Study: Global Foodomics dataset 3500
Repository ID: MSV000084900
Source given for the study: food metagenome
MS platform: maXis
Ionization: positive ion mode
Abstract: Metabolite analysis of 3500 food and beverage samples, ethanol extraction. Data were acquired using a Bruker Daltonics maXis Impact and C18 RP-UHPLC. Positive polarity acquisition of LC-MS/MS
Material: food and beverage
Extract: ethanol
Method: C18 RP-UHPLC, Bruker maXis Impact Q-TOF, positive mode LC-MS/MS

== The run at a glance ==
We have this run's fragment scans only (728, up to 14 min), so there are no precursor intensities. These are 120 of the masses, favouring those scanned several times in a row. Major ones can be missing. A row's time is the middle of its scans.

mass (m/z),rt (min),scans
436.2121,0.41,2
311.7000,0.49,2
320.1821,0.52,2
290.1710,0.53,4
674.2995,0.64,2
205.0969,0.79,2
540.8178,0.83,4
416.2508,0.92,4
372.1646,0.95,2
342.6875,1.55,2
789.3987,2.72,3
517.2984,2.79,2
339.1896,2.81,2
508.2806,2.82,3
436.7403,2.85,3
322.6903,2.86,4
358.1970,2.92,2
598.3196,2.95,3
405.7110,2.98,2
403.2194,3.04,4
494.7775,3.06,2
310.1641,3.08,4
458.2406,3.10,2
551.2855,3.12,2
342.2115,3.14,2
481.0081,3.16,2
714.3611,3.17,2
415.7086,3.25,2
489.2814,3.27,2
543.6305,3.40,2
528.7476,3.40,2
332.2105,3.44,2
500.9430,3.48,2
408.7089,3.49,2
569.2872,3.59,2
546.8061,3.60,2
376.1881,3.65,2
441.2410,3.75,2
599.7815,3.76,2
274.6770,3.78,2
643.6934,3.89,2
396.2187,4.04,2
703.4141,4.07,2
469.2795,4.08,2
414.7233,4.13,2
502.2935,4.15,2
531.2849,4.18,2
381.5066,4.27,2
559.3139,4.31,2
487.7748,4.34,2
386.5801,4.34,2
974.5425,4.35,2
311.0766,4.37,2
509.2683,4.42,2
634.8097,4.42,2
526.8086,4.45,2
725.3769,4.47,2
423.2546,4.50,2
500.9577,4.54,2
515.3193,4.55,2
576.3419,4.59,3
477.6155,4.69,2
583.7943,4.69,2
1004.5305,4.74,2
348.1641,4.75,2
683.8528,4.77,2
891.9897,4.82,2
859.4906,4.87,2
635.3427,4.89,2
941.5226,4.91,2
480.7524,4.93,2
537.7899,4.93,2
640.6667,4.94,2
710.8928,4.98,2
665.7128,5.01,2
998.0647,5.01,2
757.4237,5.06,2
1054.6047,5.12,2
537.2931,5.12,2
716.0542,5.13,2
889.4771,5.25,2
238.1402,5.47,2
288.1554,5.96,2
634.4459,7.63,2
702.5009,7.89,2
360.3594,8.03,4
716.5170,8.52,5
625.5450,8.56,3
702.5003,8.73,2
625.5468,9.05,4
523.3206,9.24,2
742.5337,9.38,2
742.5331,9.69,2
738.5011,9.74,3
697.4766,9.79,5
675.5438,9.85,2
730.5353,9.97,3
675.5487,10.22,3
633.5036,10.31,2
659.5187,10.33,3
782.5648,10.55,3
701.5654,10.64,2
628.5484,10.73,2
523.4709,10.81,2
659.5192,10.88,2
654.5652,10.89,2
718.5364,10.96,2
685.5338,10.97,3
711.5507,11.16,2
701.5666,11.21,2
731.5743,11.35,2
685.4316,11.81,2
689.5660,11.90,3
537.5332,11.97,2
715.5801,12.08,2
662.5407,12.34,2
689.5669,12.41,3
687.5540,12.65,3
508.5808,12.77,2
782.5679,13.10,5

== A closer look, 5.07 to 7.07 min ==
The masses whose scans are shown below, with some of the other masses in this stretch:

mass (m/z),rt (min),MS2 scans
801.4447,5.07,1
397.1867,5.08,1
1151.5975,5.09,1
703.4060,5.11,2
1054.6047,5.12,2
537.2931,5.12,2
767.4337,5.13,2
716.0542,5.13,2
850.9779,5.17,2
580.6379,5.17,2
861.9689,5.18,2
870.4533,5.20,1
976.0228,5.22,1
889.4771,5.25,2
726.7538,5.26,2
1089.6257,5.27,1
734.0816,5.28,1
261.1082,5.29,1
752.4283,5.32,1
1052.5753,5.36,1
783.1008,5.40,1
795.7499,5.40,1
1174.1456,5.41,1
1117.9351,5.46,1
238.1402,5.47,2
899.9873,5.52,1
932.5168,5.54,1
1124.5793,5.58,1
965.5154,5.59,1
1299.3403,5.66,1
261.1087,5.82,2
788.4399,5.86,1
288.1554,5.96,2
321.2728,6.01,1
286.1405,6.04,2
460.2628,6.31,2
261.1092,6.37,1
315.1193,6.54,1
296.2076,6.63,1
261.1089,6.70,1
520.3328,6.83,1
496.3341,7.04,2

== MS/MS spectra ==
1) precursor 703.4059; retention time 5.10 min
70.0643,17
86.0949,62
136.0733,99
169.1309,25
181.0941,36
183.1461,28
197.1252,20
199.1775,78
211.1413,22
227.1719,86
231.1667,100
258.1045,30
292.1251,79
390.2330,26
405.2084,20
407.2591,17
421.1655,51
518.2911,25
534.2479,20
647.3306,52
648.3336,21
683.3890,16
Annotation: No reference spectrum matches. Formula: undetermined. Fragments with one fitting formula: 86.0949 C5H12N+, 70.0643 C4H8N+. Commonly read as 86.0949 (leucine or isoleucine immonium), 70.0643 (proline immonium), though other structures fit.

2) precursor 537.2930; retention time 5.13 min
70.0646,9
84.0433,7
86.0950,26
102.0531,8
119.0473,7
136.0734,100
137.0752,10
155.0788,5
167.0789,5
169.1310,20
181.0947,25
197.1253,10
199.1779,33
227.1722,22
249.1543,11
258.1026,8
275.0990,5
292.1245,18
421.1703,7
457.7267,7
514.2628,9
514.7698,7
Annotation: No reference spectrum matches. Formula: undetermined. Fragments with one fitting formula: 102.0531 C4H8NO2+, 86.0950 C5H12N+, 70.0646 C4H8N+. Commonly read as 86.0950 (leucine or isoleucine immonium), though other structures fit.

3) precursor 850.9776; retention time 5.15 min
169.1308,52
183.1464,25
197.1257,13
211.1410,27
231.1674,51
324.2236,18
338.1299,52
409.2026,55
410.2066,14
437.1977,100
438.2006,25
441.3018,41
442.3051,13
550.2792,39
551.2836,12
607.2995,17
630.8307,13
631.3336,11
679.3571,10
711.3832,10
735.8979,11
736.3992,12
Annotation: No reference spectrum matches. Formula: undetermined.

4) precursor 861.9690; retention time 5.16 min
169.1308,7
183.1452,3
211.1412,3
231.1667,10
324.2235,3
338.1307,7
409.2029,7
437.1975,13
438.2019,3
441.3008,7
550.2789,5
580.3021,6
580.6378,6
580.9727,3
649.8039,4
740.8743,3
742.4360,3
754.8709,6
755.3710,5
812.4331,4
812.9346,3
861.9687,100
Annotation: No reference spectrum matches. Formula: undetermined.

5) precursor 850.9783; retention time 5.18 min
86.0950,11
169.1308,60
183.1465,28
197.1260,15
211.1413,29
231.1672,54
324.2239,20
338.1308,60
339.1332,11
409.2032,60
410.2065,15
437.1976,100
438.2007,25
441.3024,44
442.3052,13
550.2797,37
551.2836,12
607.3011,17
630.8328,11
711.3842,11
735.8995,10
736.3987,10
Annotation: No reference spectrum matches. Formula: undetermined. Fragments with one fitting formula: 86.0950 C5H12N+.

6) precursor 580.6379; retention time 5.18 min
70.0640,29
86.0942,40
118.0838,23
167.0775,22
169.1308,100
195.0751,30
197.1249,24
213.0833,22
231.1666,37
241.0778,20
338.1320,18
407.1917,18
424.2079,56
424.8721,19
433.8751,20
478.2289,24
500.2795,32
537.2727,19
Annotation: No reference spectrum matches. Formula: undetermined. Fragments with one fitting formula: 118.0838 C5H12NO2+, 86.0942 C5H12N+, 70.0640 C4H8N+. Commonly read as 86.0942 (leucine or isoleucine immonium), 70.0640 (proline immonium), though other structures fit.

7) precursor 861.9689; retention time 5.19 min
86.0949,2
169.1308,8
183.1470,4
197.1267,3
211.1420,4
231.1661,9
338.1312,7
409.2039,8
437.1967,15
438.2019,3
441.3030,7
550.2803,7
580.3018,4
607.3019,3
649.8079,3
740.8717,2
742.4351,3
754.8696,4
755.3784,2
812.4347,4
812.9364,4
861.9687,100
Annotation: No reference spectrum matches. Formula: undetermined. Fragments with one fitting formula: 86.0949 C5H12N+. Commonly read as 86.0949 (leucine or isoleucine immonium), though other structures fit.

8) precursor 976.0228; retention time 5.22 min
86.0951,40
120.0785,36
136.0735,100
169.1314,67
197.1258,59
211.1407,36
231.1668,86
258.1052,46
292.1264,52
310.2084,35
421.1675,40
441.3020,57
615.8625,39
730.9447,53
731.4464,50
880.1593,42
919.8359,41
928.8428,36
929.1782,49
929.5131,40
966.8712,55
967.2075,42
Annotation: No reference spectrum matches. Formula: undetermined. Fragments with one fitting formula: 86.0951 C5H12N+. Commonly read as 86.0951 (leucine or isoleucine immonium), though other structures fit.

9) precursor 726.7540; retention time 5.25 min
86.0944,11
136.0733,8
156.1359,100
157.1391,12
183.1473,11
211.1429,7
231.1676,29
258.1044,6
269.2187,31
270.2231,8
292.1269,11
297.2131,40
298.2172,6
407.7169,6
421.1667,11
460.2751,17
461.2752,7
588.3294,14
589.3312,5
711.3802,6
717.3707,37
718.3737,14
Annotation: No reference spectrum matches. Formula: undetermined. Fragments with one fitting formula: 86.0944 C5H12N+.

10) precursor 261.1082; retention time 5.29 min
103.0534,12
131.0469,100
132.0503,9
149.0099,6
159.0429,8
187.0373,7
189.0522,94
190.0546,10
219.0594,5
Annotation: C15H17O4+; most likely C15H16O4 as [M+H]+. No structure assigned.
Peak formulas, by exact mass: 103.0534 C8H7+; 131.0469 C9H7O+; 159.0429 C10H7O2+; 187.0373 C11H7O3+ (C4H10O lost); 189.0522 C11H9O3+ (C4H8O lost)
Possible structures (probability): Meranzin, COc1ccc2ccc(=O)oc2c1CC(O)C(C)(C)O as [M+H-H2O]+: 0.13; Isomeranzin, COc1ccc2ccc(=O)oc2c1CC(=O)C(C)C as [M+H]+: 0.09; Meranzin, COc1ccc2ccc(=O)oc2c1CC1OC1(C)C as [M+H]+: 0.08; none of these: 0.70

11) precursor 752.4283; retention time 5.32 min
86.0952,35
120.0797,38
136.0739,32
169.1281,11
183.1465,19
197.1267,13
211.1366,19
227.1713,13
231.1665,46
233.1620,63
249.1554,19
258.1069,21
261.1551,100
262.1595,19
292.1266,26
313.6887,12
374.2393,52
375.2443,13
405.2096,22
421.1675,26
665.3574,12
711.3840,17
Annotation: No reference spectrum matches. Formula: undetermined. Fragments with one fitting formula: 86.0952 C5H12N+. Commonly read as 86.0952 (leucine or isoleucine immonium), though other structures fit.

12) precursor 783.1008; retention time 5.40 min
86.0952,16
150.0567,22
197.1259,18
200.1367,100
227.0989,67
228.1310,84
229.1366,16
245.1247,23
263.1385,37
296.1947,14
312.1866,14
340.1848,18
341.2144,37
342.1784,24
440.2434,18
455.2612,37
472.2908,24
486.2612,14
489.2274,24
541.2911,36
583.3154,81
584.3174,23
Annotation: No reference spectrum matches. Formula: undetermined. Fragments with one fitting formula: 86.0952 C5H12N+.

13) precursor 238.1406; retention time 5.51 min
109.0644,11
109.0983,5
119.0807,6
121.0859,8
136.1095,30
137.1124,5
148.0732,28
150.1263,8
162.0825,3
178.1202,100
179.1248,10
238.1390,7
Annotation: Ion formula probably C13H20NO3+. This scan alone may not settle the call.
Peak formulas, by exact mass: 109.0644 C7H9O+; 121.0859 C5H13O3+; 148.0732 C9H10NO+ (C4H10O2 lost); 150.1263 C10H16N+ (C3H4O3 lost); 178.1202 C11H16NO+ (C2H4O2 lost)

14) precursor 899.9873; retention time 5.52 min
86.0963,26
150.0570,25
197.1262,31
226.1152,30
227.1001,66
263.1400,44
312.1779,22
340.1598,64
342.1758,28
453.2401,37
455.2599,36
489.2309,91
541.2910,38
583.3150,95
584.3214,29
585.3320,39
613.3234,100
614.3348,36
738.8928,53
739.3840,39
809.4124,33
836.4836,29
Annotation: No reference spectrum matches. Formula: undetermined. Fragments with one fitting formula: 86.0963 C5H12N+. Commonly read as 86.0963 (leucine or isoleucine immonium), though other structures fit.

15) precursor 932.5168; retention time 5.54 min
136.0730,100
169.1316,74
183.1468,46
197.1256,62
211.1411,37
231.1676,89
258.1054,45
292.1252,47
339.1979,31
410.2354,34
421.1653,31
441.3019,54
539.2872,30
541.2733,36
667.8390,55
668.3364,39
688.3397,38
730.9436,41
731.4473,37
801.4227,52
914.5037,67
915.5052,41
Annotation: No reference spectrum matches. Formula: undetermined. Precursor loses H2O to 914.5037.

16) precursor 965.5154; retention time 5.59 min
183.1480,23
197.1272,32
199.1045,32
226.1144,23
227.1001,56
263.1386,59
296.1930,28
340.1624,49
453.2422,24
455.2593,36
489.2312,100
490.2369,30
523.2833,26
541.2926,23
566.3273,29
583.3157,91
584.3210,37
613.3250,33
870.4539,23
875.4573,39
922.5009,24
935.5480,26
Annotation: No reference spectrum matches. Formula: undetermined. Precursor loses HNCO to 922.5009.

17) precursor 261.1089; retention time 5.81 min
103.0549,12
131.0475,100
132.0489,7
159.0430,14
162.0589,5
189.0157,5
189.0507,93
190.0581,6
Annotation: C15H17O4+; most likely C15H16O4 as [M+H]+. No structure assigned.
Peak formulas, by exact mass: 103.0549 C8H7+; 131.0475 C9H7O+; 159.0430 C10H7O2+
Possible structures (probability): Meranzin, COc1ccc2ccc(=O)oc2c1CC(O)C(C)(C)O as [M+H-H2O]+: 0.13; Isomeranzin, COc1ccc2ccc(=O)oc2c1CC(=O)C(C)C as [M+H]+: 0.09; Meranzin, COc1ccc2ccc(=O)oc2c1CC1OC1(C)C as [M+H]+: 0.08; none of these: 0.70

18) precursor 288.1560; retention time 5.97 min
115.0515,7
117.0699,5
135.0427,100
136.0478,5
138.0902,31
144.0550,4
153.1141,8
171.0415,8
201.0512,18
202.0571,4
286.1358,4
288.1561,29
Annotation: [M+H]+ of C17H21NO3, probably Piperanine, O=C(C=CCCc1ccc2c(c1)OCO2)N1CCCCC1.
Peak formulas, by exact mass: 117.0699 C9H9+; 135.0427 C8H7O2+ methylenedioxybenzyl or methoxybenzoyl; 138.0902 C8H12NO+ (*C=CC(=O)N1CCCCC1); 171.0415 C11H7O2+; 288.1561 C17H22NO3+ (precursor)
Possible structures for C17H21NO3 [M+H]+ (probability): Piperanine, O=C(C=CCCc1ccc2c(c1)OCO2)N1CCCCC1: 0.81; none of these: 0.19

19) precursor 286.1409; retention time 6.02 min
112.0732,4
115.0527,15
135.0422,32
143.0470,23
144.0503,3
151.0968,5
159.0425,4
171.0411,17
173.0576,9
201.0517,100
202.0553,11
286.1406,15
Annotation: Ion formula probably C17H20NO3+. This scan alone may not settle the call.
Peak formulas, by exact mass: 115.0527 C9H7+; 135.0422 C8H7O2+; 143.0470 C10H7O+; 173.0576 C11H9O2+; 201.0517 C12H9O3+ (C5H11N lost); 286.1406 C17H20NO3+ (precursor)

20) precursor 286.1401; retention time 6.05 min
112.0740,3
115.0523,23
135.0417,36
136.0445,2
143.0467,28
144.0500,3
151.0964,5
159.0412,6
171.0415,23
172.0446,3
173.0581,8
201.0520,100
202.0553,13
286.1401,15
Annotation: Ion formula probably C17H20NO3+. This scan alone may not settle the call.
Peak formulas, by exact mass: 115.0523 C9H7+; 135.0417 C8H7O2+; 143.0467 C10H7O+; 171.0415 C11H7O2+; 173.0581 C11H9O2+; 201.0520 C12H9O3+ (C5H11N lost); 286.1401 C17H20NO3+ (precursor)

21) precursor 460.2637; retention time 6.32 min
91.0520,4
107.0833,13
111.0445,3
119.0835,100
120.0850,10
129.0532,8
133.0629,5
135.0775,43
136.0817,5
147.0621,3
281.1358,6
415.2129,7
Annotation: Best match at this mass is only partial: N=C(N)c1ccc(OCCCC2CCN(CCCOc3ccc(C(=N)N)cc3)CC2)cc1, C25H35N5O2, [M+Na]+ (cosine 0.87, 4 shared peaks). Formula: undetermined.

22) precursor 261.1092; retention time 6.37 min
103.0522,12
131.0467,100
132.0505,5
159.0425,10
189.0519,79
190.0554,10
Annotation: C15H17O4+; most likely C15H16O4 as [M+H]+. No structure assigned. Likely class: Coumarins and derivatives.
Peak formulas, by exact mass: 103.0522 C8H7+; 131.0467 C9H7O+; 159.0425 C10H7O2+; 189.0519 C11H9O3+ (C4H8O lost)
Possible structures (probability): Meranzin, COc1ccc2ccc(=O)oc2c1CC(O)C(C)(C)O as [M+H-H2O]+: 0.13; Isomeranzin, COc1ccc2ccc(=O)oc2c1CC(=O)C(C)C as [M+H]+: 0.09; Meranzin, COc1ccc2ccc(=O)oc2c1CC1OC1(C)C as [M+H]+: 0.08; none of these: 0.70

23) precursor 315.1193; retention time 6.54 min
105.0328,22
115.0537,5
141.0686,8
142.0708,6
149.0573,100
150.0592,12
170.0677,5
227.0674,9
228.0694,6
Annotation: [M+H]+ of C18H18O5, probably Diethylene glycol dibenzoate, O=C(OCCOCCOC(=O)c1ccccc1)c1ccccc1. This scan alone may not settle the call.
Peak formulas, by exact mass: 105.0328 C7H5O+ benzoyl; 115.0537 C9H7+; 141.0686 C11H9+; 149.0573 C9H9O2+ (*CCOC(=O)c1ccccc1); 227.0674 C14H11O3+ (C4H8O2 lost)
Possible structures for C18H18O5 [M+H]+ (probability): Diethylene glycol dibenzoate, O=C(OCCOCCOC(=O)c1ccccc1)c1ccccc1: 0.72; none of these: 0.28

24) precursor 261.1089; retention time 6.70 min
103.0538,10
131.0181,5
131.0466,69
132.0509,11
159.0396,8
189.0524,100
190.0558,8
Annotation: C15H17O4+; most likely C15H16O4 as [M+H]+. No structure assigned. Likely class: Coumarins and derivatives.
Peak formulas, by exact mass: 103.0538 C8H7+; 131.0466 C9H7O+; 189.0524 C11H9O3+ (C4H8O lost)
Possible structures (probability): Meranzin, COc1ccc2ccc(=O)oc2c1CC(O)C(C)(C)O as [M+H-H2O]+: 0.13; Isomeranzin, COc1ccc2ccc(=O)oc2c1CC(=O)C(C)C as [M+H]+: 0.09; Meranzin, COc1ccc2ccc(=O)oc2c1CC1OC1(C)C as [M+H]+: 0.08; none of these: 0.70

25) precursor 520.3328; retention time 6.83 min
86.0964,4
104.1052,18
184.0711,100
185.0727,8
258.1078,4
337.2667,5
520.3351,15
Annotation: Tentatively the lipid LPC 18:2 (C26H50NO7P, [M+H]+).
Peak formulas, by exact mass: 104.1052 C5H14NO+; 184.0711 C5H15NO4P+; 258.1078 C8H21NO6P+; 520.3351 C26H51NO7P+ (precursor)

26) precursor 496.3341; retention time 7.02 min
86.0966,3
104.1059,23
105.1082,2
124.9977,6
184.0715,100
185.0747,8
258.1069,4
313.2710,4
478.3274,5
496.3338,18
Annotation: Composition C24H51NO7P+; not identified further. Likely class: Glycerophospholipids.
Peak formulas, by exact mass: 104.1059 C5H14NO+; 124.9977 C2H6O4P+; 184.0715 C5H15NO4P+; 313.2710 C19H37O3+; 478.3274 C24H49NO6P+ (H2O lost); 496.3338 C24H51NO7P+ (precursor)

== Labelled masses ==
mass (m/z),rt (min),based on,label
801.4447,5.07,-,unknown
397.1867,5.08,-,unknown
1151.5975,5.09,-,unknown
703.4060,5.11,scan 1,unknown
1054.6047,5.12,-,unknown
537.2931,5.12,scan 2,unknown
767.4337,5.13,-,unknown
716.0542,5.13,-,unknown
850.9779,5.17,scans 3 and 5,unknown
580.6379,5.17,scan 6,unknown
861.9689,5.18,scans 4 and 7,unknown
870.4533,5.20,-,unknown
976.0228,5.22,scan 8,unknown
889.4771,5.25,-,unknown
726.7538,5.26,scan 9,unknown
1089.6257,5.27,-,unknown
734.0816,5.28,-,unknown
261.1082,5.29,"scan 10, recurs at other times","probably C15H16O4 [M+H]+ (perhaps background, or a peak's tail)"
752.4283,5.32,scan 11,unknown
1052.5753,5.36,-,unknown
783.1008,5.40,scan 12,unknown
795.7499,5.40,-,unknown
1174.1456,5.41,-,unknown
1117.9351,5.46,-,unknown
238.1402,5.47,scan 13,tentatively C13H20NO3+
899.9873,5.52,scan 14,unknown
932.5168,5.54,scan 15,unknown
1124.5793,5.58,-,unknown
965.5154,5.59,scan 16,unknown
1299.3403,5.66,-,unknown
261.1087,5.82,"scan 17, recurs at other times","probably C15H16O4 [M+H]+ (perhaps background, or a peak's tail)"
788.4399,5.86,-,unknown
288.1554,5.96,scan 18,"likely Piperanine, C17H21NO3 [M+H]+"
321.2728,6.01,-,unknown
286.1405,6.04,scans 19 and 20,tentatively C17H20NO3+
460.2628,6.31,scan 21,unknown
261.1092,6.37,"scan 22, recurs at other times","probably C15H16O4 [M+H]+ (perhaps background, or a peak's tail)"
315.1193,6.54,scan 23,"likely Diethylene glycol dibenzoate, C18H18O5 [M+H]+, usually a lab contaminant"
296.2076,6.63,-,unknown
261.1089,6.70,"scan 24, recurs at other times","probably C15H16O4 [M+H]+ (perhaps background, or a peak's tail)"
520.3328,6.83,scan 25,"tentatively LPC 18:2, C26H50NO7P [M+H]+"
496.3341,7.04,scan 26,C24H51NO7P+